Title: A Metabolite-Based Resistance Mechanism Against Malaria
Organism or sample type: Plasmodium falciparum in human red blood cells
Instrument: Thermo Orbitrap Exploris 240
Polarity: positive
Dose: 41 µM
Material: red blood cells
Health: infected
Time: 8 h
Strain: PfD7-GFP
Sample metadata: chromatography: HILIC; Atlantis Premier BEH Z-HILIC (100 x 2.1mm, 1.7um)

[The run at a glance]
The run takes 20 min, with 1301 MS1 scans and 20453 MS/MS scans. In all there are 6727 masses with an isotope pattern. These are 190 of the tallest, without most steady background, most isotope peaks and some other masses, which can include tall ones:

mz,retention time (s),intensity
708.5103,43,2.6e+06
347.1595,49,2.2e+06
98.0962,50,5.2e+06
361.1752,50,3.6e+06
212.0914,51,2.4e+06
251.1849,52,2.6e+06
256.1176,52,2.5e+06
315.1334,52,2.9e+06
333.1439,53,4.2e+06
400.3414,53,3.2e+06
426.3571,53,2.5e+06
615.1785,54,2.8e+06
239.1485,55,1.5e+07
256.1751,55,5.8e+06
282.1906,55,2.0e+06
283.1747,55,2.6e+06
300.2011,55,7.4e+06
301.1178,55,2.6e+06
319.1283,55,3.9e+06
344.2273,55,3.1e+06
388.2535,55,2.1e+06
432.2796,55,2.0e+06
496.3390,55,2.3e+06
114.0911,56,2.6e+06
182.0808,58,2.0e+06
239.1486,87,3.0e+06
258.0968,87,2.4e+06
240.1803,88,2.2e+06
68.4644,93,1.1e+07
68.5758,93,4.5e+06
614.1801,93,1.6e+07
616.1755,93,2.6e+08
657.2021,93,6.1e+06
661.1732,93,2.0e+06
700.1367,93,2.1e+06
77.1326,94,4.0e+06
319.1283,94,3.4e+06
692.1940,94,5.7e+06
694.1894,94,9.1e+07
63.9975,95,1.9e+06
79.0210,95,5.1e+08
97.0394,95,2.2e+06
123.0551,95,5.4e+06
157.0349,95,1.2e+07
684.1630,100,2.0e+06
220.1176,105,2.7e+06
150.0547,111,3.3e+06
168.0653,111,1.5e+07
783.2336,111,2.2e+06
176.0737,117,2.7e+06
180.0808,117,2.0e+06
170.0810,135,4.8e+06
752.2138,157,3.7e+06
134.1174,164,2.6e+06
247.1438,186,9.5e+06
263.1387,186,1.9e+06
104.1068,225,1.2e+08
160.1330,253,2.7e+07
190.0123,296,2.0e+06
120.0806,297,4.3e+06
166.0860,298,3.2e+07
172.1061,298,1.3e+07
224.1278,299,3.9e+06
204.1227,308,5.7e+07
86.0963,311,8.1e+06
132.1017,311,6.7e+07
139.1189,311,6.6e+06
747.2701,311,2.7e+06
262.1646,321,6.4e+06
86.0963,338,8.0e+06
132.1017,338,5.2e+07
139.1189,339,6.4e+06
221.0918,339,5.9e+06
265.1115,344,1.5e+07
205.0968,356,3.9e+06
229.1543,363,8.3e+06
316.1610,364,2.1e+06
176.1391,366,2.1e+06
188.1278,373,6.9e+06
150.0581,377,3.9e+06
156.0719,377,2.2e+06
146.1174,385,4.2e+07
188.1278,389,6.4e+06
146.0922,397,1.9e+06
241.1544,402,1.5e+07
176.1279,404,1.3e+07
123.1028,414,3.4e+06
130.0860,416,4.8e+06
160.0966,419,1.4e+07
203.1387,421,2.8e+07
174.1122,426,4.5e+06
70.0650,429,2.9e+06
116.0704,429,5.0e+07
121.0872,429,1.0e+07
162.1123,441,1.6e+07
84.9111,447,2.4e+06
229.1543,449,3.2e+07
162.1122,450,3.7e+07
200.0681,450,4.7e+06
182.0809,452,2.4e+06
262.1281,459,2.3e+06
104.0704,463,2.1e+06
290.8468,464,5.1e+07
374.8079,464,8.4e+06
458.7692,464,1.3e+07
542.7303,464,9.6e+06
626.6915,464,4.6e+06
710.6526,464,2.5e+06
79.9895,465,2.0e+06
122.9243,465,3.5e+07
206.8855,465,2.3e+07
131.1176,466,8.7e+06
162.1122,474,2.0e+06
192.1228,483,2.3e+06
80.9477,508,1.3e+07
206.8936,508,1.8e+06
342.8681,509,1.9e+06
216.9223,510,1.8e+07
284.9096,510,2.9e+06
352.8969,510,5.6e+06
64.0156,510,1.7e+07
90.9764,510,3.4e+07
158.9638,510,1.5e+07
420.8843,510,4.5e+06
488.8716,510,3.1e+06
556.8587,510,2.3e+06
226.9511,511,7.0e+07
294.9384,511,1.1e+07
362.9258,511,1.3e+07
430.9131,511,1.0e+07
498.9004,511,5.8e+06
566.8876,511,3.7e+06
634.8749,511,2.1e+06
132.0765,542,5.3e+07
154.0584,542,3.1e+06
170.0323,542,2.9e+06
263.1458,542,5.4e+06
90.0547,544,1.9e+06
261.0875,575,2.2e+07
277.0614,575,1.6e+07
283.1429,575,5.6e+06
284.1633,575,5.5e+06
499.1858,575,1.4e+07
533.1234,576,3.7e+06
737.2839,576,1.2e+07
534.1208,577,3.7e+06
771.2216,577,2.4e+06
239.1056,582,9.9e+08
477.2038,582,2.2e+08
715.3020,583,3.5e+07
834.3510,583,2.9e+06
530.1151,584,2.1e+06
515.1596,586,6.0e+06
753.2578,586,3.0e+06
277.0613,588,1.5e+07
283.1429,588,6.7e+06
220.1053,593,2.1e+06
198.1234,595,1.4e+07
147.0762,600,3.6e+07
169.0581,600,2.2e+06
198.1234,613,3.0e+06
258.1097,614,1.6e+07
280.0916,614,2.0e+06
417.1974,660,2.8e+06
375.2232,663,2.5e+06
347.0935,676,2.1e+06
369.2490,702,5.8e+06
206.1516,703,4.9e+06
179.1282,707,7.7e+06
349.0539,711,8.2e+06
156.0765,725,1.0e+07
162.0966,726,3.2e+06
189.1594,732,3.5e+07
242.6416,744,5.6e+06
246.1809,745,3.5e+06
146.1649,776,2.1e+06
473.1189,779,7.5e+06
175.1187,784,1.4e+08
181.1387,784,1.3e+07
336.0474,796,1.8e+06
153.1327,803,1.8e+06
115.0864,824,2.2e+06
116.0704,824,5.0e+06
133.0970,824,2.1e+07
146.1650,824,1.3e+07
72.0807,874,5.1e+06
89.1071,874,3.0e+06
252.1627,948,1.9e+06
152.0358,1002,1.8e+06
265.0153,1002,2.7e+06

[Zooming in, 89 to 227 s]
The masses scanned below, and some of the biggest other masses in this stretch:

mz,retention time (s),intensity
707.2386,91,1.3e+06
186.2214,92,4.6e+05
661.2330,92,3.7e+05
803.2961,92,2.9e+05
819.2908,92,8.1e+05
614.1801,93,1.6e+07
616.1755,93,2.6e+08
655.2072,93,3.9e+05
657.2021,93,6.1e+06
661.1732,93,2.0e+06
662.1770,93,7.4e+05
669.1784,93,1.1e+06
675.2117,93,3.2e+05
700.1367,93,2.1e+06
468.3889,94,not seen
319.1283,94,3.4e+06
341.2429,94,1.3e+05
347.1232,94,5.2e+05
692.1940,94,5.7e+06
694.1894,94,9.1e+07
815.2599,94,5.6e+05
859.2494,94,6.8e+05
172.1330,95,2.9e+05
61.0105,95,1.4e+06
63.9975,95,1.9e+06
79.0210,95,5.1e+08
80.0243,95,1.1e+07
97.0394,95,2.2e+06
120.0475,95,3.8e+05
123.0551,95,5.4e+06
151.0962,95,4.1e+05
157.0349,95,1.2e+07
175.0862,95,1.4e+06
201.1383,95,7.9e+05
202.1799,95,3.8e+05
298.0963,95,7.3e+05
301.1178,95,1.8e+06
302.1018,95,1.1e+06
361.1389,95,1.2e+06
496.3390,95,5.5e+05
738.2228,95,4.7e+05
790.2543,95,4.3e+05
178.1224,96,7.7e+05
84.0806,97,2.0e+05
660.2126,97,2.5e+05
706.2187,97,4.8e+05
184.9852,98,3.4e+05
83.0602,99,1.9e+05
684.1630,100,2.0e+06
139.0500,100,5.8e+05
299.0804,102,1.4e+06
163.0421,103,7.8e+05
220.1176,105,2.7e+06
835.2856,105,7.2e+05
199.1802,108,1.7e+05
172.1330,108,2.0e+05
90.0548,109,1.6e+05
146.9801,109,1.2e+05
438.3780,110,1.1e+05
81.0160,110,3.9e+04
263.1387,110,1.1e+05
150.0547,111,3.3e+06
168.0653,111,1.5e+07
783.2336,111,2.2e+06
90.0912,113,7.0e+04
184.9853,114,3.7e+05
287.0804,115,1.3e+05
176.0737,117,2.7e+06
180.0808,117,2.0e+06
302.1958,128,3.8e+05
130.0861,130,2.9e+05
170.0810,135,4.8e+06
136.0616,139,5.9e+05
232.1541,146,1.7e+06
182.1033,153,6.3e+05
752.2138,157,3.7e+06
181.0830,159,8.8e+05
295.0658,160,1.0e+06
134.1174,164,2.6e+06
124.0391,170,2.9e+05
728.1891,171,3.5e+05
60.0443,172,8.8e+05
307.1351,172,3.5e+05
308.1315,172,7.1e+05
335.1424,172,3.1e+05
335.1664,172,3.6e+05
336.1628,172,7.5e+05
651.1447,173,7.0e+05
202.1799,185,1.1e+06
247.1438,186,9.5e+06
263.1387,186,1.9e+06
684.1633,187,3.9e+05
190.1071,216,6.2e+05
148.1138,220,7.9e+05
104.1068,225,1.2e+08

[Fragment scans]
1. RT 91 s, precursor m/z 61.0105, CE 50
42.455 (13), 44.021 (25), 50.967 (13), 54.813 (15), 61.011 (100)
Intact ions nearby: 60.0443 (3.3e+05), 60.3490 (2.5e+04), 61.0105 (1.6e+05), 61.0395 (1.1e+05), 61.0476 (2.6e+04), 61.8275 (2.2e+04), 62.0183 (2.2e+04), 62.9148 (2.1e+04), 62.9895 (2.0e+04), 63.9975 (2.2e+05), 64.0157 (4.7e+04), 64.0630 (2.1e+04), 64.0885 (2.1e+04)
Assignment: Best ion formula, uncertain: C2H5S+. Another ion of the same compound would help confirm this.

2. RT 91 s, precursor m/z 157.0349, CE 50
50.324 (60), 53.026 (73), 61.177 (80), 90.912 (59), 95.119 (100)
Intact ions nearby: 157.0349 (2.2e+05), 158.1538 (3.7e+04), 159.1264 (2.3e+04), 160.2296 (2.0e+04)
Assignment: Composition C4H13O2S2+; not identified further. This scan alone may not settle the call. Much of the strong signal is not assigned to this ion.

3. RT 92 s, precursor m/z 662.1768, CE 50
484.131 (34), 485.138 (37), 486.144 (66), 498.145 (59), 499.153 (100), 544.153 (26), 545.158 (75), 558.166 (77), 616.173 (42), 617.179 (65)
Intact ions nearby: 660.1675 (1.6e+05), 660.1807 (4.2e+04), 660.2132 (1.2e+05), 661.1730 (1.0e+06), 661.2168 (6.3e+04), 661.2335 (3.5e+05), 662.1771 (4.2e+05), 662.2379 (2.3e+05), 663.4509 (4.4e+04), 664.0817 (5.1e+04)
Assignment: Neutral losses: CH2O2 to 616.173, C6H8O6 to 486.144.

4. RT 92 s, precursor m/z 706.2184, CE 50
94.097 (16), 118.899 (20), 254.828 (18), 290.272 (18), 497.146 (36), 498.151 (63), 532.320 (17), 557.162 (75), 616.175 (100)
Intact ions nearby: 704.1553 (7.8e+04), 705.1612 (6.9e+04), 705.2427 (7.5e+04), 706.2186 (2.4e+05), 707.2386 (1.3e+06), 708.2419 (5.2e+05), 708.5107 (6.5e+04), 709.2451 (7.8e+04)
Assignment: Candidate ion formulas, none certain: C37H37N3NaO8S+, score 0.18.

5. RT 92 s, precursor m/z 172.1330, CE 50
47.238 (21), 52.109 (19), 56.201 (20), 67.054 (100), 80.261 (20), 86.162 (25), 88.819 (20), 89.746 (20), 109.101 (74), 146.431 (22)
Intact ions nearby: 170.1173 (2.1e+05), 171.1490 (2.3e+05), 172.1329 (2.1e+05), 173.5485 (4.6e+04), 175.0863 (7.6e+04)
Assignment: Composition C9H18NO2+; not identified further. (p = 1.00).
Annotated peaks: 67.054: C5H7+ (C4H11NO2 lost); 109.101: C8H13+ (CH5NO2 lost)

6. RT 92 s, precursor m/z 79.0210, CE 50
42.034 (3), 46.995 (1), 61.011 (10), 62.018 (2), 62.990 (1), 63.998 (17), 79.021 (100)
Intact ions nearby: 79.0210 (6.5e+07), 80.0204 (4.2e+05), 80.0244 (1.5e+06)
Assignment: Likely Dimethyl sulfoxide, C[S+](C)[O-] (C2H6OS, [M+H]+). (p = 0.77).
Structure candidates for C2H6OS [M+H]+, most likely first: Dimethyl sulfoxide, C[S+](C)[O-], p=0.77; something else, p=0.23
Annotated peaks: 61.011: C2H5S+ (H2O lost); 62.990: CH3OS+ (CH4 lost); 79.021: C2H7OS+ precursor

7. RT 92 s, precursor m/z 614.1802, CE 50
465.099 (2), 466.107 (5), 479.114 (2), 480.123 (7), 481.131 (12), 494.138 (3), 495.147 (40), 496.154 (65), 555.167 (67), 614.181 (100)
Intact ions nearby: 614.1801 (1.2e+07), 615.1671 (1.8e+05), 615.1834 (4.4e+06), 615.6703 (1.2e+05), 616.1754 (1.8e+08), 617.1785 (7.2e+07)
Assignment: [2M+NH4]+ of C11H14N4O4S; best candidate, uncertain: 5'-Methylthioinosine, CSCC1OC(n2cnc3c(=O)[nH]cnc32)C(O)C1O. Another ion of the same compound would help confirm this. (p = 0.56).
Annotated peaks: 466.107: C16H20N9O4S2+ (C6H12O4 lost); 480.123: C17H22N9O4S2+ (C5H10O4 lost); 481.131: C19H25N6O5S2+ (C3H7N3O3 lost); 495.147: C20H27N6O5S2+ (C2H5N3O3 lost); 496.154: C18H26N9O4S2+ (C4H6O4 lost); 614.181: C22H32N9O8S2+ precursor

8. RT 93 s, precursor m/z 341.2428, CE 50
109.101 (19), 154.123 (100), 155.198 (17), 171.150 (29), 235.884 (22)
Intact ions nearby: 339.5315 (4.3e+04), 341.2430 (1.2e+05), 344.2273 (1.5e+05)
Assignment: C18H33N2O4+; most likely C18H32N2O4 as [M+H]+. No structure assigned. (p = 0.72).
Structure candidates for C18H32N2O4 [M+H]+, most likely first: CC(C)C(=O)NCC1(CC(=O)NC(C(=O)O)C(C)C)CCCCC1 (in silico), p=0.10; something else, p=0.90
Annotated peaks: 109.101: C8H13+; 154.123: C9H16NO+ (C9H17NO3 lost); 171.150: C9H19N2O+ (C9H14O3 lost)

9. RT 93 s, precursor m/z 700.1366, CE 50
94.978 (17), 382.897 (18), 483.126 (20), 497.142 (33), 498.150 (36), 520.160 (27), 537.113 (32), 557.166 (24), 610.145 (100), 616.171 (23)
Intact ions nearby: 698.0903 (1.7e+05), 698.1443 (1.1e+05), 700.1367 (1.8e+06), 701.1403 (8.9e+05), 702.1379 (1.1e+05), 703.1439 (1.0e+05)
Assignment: Ion C26H30ClF3N3O14+; neutral C26H29ClF3N3O14, RDBE 12; structure open.
Annotated peaks: 557.166: C25H30FO13+ (CClF2N3O lost); 616.171: C26H30F2N2O13+•

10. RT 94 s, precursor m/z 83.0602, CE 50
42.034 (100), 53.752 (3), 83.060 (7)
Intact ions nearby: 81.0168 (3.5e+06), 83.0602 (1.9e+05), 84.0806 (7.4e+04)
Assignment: Composition C4H7N2+; not identified further. This scan alone may not settle the call. (p = 0.98).
Annotated peaks: 42.034: C2H4N+ (C2H3N lost); 83.060: C4H7N2+ precursor

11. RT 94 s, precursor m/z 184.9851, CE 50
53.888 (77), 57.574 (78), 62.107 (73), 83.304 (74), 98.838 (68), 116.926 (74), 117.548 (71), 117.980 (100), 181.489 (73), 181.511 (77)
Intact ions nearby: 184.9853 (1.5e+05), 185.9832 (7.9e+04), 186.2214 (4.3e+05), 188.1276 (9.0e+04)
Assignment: Reads as inorganic or metal-containing ion. This scan alone may not settle the call. (p = 0.78)

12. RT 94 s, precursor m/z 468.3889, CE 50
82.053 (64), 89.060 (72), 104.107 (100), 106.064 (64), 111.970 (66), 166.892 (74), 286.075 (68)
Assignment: Best ion formula, uncertain: C24H54NO7+. This scan alone may not settle the call. Much of the strong signal is not assigned to this ion.

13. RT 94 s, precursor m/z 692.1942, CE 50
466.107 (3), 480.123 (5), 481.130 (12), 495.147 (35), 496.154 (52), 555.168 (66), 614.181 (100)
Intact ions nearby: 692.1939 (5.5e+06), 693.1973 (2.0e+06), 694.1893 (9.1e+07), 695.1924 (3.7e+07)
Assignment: Candidate ion formulas, none certain: C34H39NNaO9S2+, score 0.27.

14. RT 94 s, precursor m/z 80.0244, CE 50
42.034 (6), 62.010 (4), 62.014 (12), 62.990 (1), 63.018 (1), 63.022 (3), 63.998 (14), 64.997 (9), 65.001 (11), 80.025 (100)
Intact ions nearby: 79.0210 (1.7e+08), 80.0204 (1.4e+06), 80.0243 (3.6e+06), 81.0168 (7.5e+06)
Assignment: Composition C2H7OS+; not identified further. The selected precursor is its M+1 isotope peak.

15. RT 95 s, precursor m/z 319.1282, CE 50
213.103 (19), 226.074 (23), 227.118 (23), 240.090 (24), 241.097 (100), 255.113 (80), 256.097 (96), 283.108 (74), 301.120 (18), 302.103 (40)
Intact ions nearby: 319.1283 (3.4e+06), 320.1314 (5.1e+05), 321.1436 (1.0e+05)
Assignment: C16H19N2O5+; most likely C16H18N2O5 as [M+H]+. No structure assigned. (p = 0.85).
Structure candidates for C16H18N2O5 [M+H]+, most likely first: C=CC1=C(C)C(=O)NC1=CC1(O)NC(=O)C(CCC(=O)O)=C1C, p=0.16; C=CC1=C(C)C(=O)NC1(O)C=C1NC(=O)C(CCC(=O)O)=C1C, p=0.15; C=CC1=C(C)C(O)(C=C2NC(=O)C(CCC(=O)O)=C2C)NC1=O, p=0.12; C=CC1=C(C)C(=CC2(O)NC(=O)C(CCC(=O)O)=C2C)NC1=O, p=0.12; something else, p=0.45
Annotated peaks: 226.074: C13H10N2O2+•; 227.118: C14H15N2O+ (C2H4O4 lost); 240.090: C14H12N2O2+•; 241.097: C14H13N2O2+ (C2H6O3 lost); 255.113: C15H15N2O2+ (CH2O2 + H2O lost); 256.097: C15H14NO3+ (CH5NO2 lost); 283.108: C16H15N2O3+ (2 H2O lost)

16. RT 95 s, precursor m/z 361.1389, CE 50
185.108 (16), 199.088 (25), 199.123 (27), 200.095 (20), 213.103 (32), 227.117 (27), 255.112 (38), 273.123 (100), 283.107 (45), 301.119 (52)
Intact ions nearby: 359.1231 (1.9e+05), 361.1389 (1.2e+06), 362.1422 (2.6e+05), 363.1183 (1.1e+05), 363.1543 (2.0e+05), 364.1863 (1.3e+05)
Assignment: C18H21N2O6+; most likely C18H20N2O6 as [M+H]+. No structure assigned. (p = 0.93).
Structure candidates for C18H20N2O6 [M+H]+, most likely first: CC1=C(CCC(=O)O)C(=Cc2[nH]c(C=O)c(C)c2CCC(=O)O)NC1=O (in silico), p=0.09; Cc1c(-c2[nH]c(C=O)c(CCC(=O)O)c2C)[nH]c(C=O)c1CCC(=O)O (in silico), p=0.03; Cc1c(C=O)[nH]c(-c2[nH]c(C=O)c(C)c2CCC(=O)O)c1CCC(=O)O (in silico), p=0.03; something else, p=0.85
Annotated peaks: 185.108: C12H13N2+ (C6H8O6 lost); 199.123: C13H15N2+ (C5H6O6 lost); 200.095: C12H12N2O+•; 213.103: C13H13N2O+ (C5H8O5 lost); 227.117: C14H15N2O+ (C4H6O5 lost); 255.112: C15H15N2O2+ (C3H6O4 lost); 273.123: C15H17N2O3+ (C3H4O3 lost); 283.107: C16H15N2O3+ (C2H6O3 lost); 301.119: C16H17N2O4+ (C2H4O2 lost)

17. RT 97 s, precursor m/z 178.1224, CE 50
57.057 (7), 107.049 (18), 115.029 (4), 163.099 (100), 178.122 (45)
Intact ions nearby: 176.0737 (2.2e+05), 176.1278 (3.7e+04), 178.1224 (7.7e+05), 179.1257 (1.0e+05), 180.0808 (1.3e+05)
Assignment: Composition C11H16NO+; not identified further. (p = 0.99).
Annotated peaks: 107.049: C7H7O+ (C4H9N lost); 163.099: C10H13NO+•; 178.122: C11H16NO+ precursor

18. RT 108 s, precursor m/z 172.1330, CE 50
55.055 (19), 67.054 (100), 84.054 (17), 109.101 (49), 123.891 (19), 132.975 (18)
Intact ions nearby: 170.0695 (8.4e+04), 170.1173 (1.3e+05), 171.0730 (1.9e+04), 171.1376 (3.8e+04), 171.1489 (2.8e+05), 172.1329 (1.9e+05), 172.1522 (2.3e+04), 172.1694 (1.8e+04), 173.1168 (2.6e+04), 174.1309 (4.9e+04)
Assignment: Composition C9H18NO2+; not identified further. (p = 1.00).
Annotated peaks: 55.055: C4H7+ (C5H11NO2 lost); 67.054: C5H7+ (C4H11NO2 lost); 109.101: C8H13+ (CH5NO2 lost)

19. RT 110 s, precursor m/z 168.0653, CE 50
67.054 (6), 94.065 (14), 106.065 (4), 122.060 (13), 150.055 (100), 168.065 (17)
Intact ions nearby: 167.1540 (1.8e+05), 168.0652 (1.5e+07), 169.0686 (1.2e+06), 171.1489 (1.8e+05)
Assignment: C8H10NO3+; most likely C8H9NO3 as [M+H]+. No structure assigned. (p = 1.00).
Structure candidates for C8H9NO3 [M+H]+, most likely first: Pyridoxal, Cc1ncc(CO)c(C=O)c1O, p=0.15; something else, p=0.85
Annotated peaks: 67.054: C5H7+ (C3H3NO3 lost); 94.065: C6H8N+ (C2H2O3 lost); 106.065: C7H8N+ (CH2O3 lost); 122.060: C7H8NO+ (CH2O2 lost); 150.055: C8H8NO2+ (H2O lost); 168.065: C8H10NO3+ precursor

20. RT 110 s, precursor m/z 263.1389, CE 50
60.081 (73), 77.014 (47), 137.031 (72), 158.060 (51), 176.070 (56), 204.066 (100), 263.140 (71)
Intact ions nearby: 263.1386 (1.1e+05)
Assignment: Composition C14H19N2O3+; not identified further. (p = 0.98).
Structure candidates for C14H18N2O3 [M+H]+, most likely first: C[N+](C)(C)C(Cc1c[nH]c2ccc(O)cc12)C(=O)[O-], p=0.35; something else, p=0.65
Annotated peaks: 60.081: C3H10N+; 158.060: C10H8NO+ (C4H11NO2 lost); 176.070: C10H10NO2+ (C4H9NO lost); 204.066: C11H10NO3+ (C3H9N lost); 263.140: C14H19N2O3+ precursor

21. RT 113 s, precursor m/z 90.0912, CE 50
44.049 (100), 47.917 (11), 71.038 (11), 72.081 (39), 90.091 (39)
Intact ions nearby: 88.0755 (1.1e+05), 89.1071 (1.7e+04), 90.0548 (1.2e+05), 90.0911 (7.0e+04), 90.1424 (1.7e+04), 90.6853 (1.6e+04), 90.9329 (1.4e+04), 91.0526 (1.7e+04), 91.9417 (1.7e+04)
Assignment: C4H12NO+; most likely C4H11NO as [M+H]+. No structure assigned. (p = 0.98).
Structure candidates for C4H11NO [M+H]+, most likely first: Dimethylethanolamine, CN(C)CCO, p=0.23; 2-ethoxyethanamine, CCOCCN, p=0.17; 3-aminobutan-1-ol, CC(N)CCO, p=0.05; 2-(ethylamino)ethanol, CCNCCO, p=0.03; 3-(methylamino)propan-1-ol, CNCCCO, p=0.03; something else, p=0.49
Annotated peaks: 44.049: C2H6N+ (C2H6O lost); 72.081: C4H10N+ (H2O lost); 90.091: C4H12NO+ precursor

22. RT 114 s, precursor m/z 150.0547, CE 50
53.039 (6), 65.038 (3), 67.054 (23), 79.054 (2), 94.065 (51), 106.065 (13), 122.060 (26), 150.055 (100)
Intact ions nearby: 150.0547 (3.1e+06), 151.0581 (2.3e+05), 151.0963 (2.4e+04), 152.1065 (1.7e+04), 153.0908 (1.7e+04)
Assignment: Appears at about the same time as scan 19, and together they fit one molecule, C8H9NO3, as [M+H]+ there and [M+H-H2O]+ here. The ion is then C8H8NO2+.
Annotated peaks: 53.039: C4H5+ (C4H3NO2 lost); 65.038: C5H5+ (C3H3NO2 lost); 67.054: C5H7+ (C3HNO2 lost); 79.054: C6H7+ (C2HNO2 lost); 94.065: C6H8N+ (C2O2 lost); 106.065: C7H8N+ (CO2 lost); 122.060: C7H8NO+ (CO lost); 150.055: C8H8NO2+ precursor

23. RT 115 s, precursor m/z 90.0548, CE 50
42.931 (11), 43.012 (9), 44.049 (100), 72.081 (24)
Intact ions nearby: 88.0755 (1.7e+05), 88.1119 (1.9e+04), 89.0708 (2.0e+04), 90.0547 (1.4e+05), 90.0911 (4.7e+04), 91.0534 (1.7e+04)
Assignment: C3H8NO2+; most likely C3H7NO2 as [M+H]+. No structure assigned. This scan alone may not settle the call. (p = 0.78).
Structure candidates for C3H7NO2 [M+H]+, most likely first: Sarcosine, CNCC(=O)O, p=0.13; Alanine, CC(N)C(=O)O, p=0.03; beta-Alanine, NCCC(=O)O, p=0.03; something else, p=0.81
Annotated peaks: 44.049: C2H6N+ (CH2O2 lost)

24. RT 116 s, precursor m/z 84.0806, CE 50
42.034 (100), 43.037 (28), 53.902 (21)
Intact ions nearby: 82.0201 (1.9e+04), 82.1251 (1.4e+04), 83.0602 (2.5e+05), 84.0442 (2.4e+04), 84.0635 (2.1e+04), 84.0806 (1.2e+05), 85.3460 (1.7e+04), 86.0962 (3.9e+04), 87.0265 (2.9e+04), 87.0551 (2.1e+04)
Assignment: Composition C5H10N+; not identified further. May be an in-source fragment. (p = 1.00).
Annotated peaks: 42.034: C2H4N+ (C3H6 lost)

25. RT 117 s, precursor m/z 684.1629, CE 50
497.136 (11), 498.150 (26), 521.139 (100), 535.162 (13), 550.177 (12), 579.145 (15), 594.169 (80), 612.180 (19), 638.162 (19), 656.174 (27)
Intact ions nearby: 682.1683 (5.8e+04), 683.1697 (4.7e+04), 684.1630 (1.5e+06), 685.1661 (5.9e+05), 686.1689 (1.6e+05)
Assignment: Candidate ion formulas, none certain: C40H28N3NaO5P+, score 0.11.

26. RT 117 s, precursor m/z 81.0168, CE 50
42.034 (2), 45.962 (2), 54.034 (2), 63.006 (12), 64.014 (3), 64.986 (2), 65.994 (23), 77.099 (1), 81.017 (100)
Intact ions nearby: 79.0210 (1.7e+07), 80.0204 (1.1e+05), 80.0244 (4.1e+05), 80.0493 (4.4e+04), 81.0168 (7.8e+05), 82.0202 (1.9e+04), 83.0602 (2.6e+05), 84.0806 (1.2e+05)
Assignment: Neutral losses: H2O to 63.006.

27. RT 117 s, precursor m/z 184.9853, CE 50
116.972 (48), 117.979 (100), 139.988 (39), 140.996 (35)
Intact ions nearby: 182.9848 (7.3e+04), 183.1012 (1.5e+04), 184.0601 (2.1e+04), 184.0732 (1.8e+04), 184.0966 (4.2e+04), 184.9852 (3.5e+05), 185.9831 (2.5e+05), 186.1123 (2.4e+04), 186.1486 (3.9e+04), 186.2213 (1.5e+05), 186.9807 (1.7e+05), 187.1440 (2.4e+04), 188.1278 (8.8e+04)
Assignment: Reads as inorganic or metal-containing ion. This scan alone may not settle the call. (p = 0.78)

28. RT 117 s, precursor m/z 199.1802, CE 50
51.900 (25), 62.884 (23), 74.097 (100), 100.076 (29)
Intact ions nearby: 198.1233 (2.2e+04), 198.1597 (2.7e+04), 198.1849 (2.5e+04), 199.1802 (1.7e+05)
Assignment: C11H23N2O+; most likely C11H22N2O as [M+H]+. No structure assigned. (p = 0.91).
Structure candidates for C11H22N2O [M+H]+, most likely first: 3-cyclohexyl-1,1-diethylurea, CCN(CC)C(=O)NC1CCCCC1, p=0.37; something else, p=0.63
Annotated peaks: 74.097: C4H12N+ (C7H11NO lost); 100.076: C5H10NO+ (C6H13N lost)

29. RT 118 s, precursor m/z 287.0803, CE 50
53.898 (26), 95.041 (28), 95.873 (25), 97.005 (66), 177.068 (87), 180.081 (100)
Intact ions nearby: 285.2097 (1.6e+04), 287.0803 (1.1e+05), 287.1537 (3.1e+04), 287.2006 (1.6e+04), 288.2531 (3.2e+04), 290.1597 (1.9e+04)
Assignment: Best ion formula, uncertain: C9H21O6P2+. This scan alone may not settle the call. Much of the strong signal is not assigned to this ion.

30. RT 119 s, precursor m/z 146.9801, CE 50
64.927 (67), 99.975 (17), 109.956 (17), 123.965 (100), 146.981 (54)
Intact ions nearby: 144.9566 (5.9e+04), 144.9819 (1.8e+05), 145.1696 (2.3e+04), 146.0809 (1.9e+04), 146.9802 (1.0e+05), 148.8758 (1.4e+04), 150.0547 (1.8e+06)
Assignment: Reads as inorganic or metal-containing ion. (p = 0.65)

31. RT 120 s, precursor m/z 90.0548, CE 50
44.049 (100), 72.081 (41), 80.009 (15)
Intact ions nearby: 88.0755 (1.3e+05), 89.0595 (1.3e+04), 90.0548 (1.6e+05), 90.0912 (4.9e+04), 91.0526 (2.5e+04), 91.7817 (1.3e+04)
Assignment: C3H8NO2+; most likely C3H7NO2 as [M+H]+. No structure assigned. (p = 0.83).
Structure candidates for C3H7NO2 [M+H]+, most likely first: Alanine, CC(N)C(=O)O, p=0.14; Sarcosine, CNCC(=O)O, p=0.03; something else, p=0.83
Annotated peaks: 44.049: C2H6N+ (CH2O2 lost)

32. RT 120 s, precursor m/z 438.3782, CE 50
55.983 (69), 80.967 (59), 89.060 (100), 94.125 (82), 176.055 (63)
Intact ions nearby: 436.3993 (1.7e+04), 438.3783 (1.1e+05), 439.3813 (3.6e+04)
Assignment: Best ion formula, uncertain: C23H52NO6+. This scan alone may not settle the call. Much of the strong signal is not assigned to this ion.

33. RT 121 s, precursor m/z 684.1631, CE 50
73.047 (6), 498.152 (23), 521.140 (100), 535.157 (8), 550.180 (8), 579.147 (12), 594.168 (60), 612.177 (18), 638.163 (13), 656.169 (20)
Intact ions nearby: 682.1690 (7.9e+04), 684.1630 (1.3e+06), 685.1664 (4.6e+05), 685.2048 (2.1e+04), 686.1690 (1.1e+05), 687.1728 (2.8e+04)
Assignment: Neutral losses: CO to 656.169. Candidate ion formulas, none certain: C24H35N3O18P+, score 0.10.

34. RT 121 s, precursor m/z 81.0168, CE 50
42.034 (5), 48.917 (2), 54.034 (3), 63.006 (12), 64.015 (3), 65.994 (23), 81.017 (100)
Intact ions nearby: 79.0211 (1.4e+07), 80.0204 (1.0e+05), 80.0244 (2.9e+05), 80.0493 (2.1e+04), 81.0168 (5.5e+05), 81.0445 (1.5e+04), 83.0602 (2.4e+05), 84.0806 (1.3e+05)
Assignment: Neutral losses: H2O to 63.006.

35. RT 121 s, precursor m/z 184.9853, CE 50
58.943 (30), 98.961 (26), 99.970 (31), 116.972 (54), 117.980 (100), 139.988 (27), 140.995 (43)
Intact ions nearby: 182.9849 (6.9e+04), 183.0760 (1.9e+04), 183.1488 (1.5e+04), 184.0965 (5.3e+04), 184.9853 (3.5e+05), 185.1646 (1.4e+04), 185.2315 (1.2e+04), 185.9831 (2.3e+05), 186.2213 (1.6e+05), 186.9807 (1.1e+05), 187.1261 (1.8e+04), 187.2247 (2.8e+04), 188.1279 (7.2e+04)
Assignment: Reads as inorganic or metal-containing ion. (p = 0.80)

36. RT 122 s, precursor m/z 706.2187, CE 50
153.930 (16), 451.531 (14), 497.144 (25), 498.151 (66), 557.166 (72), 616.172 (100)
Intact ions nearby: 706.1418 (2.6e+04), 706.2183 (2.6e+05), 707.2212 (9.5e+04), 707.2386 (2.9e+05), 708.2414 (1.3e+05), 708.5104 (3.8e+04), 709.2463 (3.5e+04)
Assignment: Candidate ion formulas, none certain: C29H40NO19+, score 0.61. If right, neutral C29H36O19, [M+NH4]+. Assuming C29H40NO19+: peaks explained: 616.172 C22H34NO19+, 557.166 C28H29O12+, 497.144 C26H25O10+.

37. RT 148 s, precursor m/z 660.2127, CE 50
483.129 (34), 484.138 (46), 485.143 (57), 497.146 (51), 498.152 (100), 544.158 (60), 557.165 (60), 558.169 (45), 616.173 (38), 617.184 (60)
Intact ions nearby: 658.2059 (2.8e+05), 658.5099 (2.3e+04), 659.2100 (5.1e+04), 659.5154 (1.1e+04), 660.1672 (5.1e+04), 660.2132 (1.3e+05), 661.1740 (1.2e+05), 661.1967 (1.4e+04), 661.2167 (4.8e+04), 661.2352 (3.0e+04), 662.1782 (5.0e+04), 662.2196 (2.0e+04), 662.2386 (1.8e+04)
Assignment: Unassigned.

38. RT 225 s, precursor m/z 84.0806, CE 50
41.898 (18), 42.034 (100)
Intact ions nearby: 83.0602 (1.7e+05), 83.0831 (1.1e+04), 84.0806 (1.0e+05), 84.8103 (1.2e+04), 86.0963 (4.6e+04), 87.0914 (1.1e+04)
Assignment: Composition C5H10N+; not identified further. This scan alone may not settle the call. (p = 0.98).
Structure candidates for C5H9N [M+H]+, most likely first: Isovaleronitrile, CC(C)CC#N, p=0.07; Pentanenitrile, CCCCC#N, p=0.04; something else, p=0.89
Annotated peaks: 42.034: C2H4N+ (C3H6 lost)

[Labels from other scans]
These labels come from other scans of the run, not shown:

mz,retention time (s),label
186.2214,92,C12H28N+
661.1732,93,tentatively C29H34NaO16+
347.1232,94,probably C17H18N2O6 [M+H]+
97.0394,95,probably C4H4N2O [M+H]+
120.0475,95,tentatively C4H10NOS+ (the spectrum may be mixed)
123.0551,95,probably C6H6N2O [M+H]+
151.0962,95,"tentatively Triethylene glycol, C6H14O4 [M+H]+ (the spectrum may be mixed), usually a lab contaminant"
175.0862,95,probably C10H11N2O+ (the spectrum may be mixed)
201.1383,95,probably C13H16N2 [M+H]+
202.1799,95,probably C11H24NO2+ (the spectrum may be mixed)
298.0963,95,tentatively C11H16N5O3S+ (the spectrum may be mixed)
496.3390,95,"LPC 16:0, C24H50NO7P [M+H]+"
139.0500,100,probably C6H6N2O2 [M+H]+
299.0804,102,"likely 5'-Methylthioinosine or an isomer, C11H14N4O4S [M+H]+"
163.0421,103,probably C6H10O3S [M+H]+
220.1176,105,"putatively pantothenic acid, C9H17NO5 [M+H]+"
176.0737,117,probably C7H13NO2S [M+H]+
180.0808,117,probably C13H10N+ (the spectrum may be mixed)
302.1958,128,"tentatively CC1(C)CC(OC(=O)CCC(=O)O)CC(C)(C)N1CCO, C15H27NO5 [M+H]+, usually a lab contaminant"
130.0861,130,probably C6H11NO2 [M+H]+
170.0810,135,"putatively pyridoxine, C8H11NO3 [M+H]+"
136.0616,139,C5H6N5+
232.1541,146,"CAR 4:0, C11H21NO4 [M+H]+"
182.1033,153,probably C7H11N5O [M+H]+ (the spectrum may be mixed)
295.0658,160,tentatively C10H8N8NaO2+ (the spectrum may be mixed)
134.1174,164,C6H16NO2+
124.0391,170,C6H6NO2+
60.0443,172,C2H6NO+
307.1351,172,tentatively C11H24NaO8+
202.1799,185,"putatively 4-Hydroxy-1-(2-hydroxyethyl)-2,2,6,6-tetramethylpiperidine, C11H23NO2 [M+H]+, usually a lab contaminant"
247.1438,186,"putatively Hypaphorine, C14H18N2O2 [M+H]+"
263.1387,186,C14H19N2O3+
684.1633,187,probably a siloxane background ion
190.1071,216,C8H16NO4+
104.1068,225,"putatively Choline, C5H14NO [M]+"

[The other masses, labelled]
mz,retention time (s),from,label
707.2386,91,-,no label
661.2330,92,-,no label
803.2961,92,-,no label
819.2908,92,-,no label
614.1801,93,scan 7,"tentatively 5'-Methylthioinosine, C11H14N4O4S [2M+NH4]+"
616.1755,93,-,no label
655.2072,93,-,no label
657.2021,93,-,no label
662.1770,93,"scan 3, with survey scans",probably an isotope peak of 661.1732
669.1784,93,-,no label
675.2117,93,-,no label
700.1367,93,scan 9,C26H30ClF3N3O14+
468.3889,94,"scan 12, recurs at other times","tentatively C24H54NO7+ (the spectrum may be mixed) (not in the survey scan, so doubtful) (perhaps background, or a peak's tail)"
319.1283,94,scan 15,probably C16H18N2O5 [M+H]+
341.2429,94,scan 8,probably C18H32N2O4 [M+H]+
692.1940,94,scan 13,no label
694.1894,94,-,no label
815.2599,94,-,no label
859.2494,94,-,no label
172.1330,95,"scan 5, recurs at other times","C9H18NO2+ (perhaps background, or a peak's tail)"
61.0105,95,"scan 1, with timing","C2H5S+, probably an in-source fragment of the molecule that gives 79.0210 (likely Dimethyl sulfoxide), usually a lab contaminant"
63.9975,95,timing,"probably an in-source fragment of the molecule that gives 79.0210 (likely Dimethyl sulfoxide), usually a lab contaminant"
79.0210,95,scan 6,"likely Dimethyl sulfoxide, C2H6OS [M+H]+, usually a lab contaminant"
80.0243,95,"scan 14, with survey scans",probably an isotope peak of 79.0210
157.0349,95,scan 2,probably C4H13O2S2+ (the spectrum may be mixed)
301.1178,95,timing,probably [M+H-H2O]+ of the molecule that gives 319.1283 (C16H18N2O5)
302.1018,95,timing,probably [M+H-NH3]+ of the molecule that gives 319.1283 (C16H18N2O5)
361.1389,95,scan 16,probably C18H20N2O6 [M+H]+
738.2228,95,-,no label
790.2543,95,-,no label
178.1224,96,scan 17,C11H16NO+
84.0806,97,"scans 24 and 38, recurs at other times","C5H10N+ (perhaps background, or a peak's tail)"
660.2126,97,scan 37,no label
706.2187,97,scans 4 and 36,no label
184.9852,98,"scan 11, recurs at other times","probably an inorganic or metal-containing ion (perhaps background, or a peak's tail)"
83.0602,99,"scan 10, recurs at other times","probably C4H7N2+ (perhaps background, or a peak's tail)"
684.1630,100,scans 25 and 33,no label
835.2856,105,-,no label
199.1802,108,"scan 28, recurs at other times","probably C11H22N2O [M+H]+ (perhaps background, or a peak's tail)"
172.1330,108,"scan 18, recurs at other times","C9H18NO2+ (perhaps background, or a peak's tail)"
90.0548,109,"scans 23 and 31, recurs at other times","probably C3H7NO2 [M+H]+ (perhaps background, or a peak's tail)"
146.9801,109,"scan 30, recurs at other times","probably an inorganic or metal-containing ion (perhaps background, or a peak's tail)"
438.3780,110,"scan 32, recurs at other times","tentatively C23H52NO6+ (the spectrum may be mixed) (perhaps background, or a peak's tail)"
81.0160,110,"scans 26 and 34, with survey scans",probably an isotope peak of 79.0196
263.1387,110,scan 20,C14H19N2O3+
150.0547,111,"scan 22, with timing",probably [M+H-H2O]+ of the molecule that gives 168.0653 (C8H9NO3)
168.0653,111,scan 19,probably C8H9NO3 [M+H]+
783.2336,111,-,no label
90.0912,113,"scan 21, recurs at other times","probably C4H11NO [M+H]+ (perhaps background, or a peak's tail)"
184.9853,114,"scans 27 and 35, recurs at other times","probably an inorganic or metal-containing ion (perhaps background, or a peak's tail)"
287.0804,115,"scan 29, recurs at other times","tentatively C9H21O6P2+ (the spectrum may be mixed) (perhaps background, or a peak's tail)"
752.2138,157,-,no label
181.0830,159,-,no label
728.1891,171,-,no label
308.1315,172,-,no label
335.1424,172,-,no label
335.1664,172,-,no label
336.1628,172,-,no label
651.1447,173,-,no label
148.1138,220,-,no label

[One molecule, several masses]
- At 94 s, 3 masses probably come from one molecule, C16H18N2O5: 319.1283 [M+H]+, 301.1178 [M+H-H2O]+ and 302.1018 [M+H-NH3]+.
- At 95 s, 3 masses probably come from one molecule, likely Dimethyl sulfoxide (C2H6OS), usually a lab contaminant: 79.0210 [M+H]+, 61.0105 fragment and 63.9975 fragment.
- At 111 s, 2 masses probably come from one molecule, C8H9NO3: 168.0653 [M+H]+ and 150.0547 [M+H-H2O]+.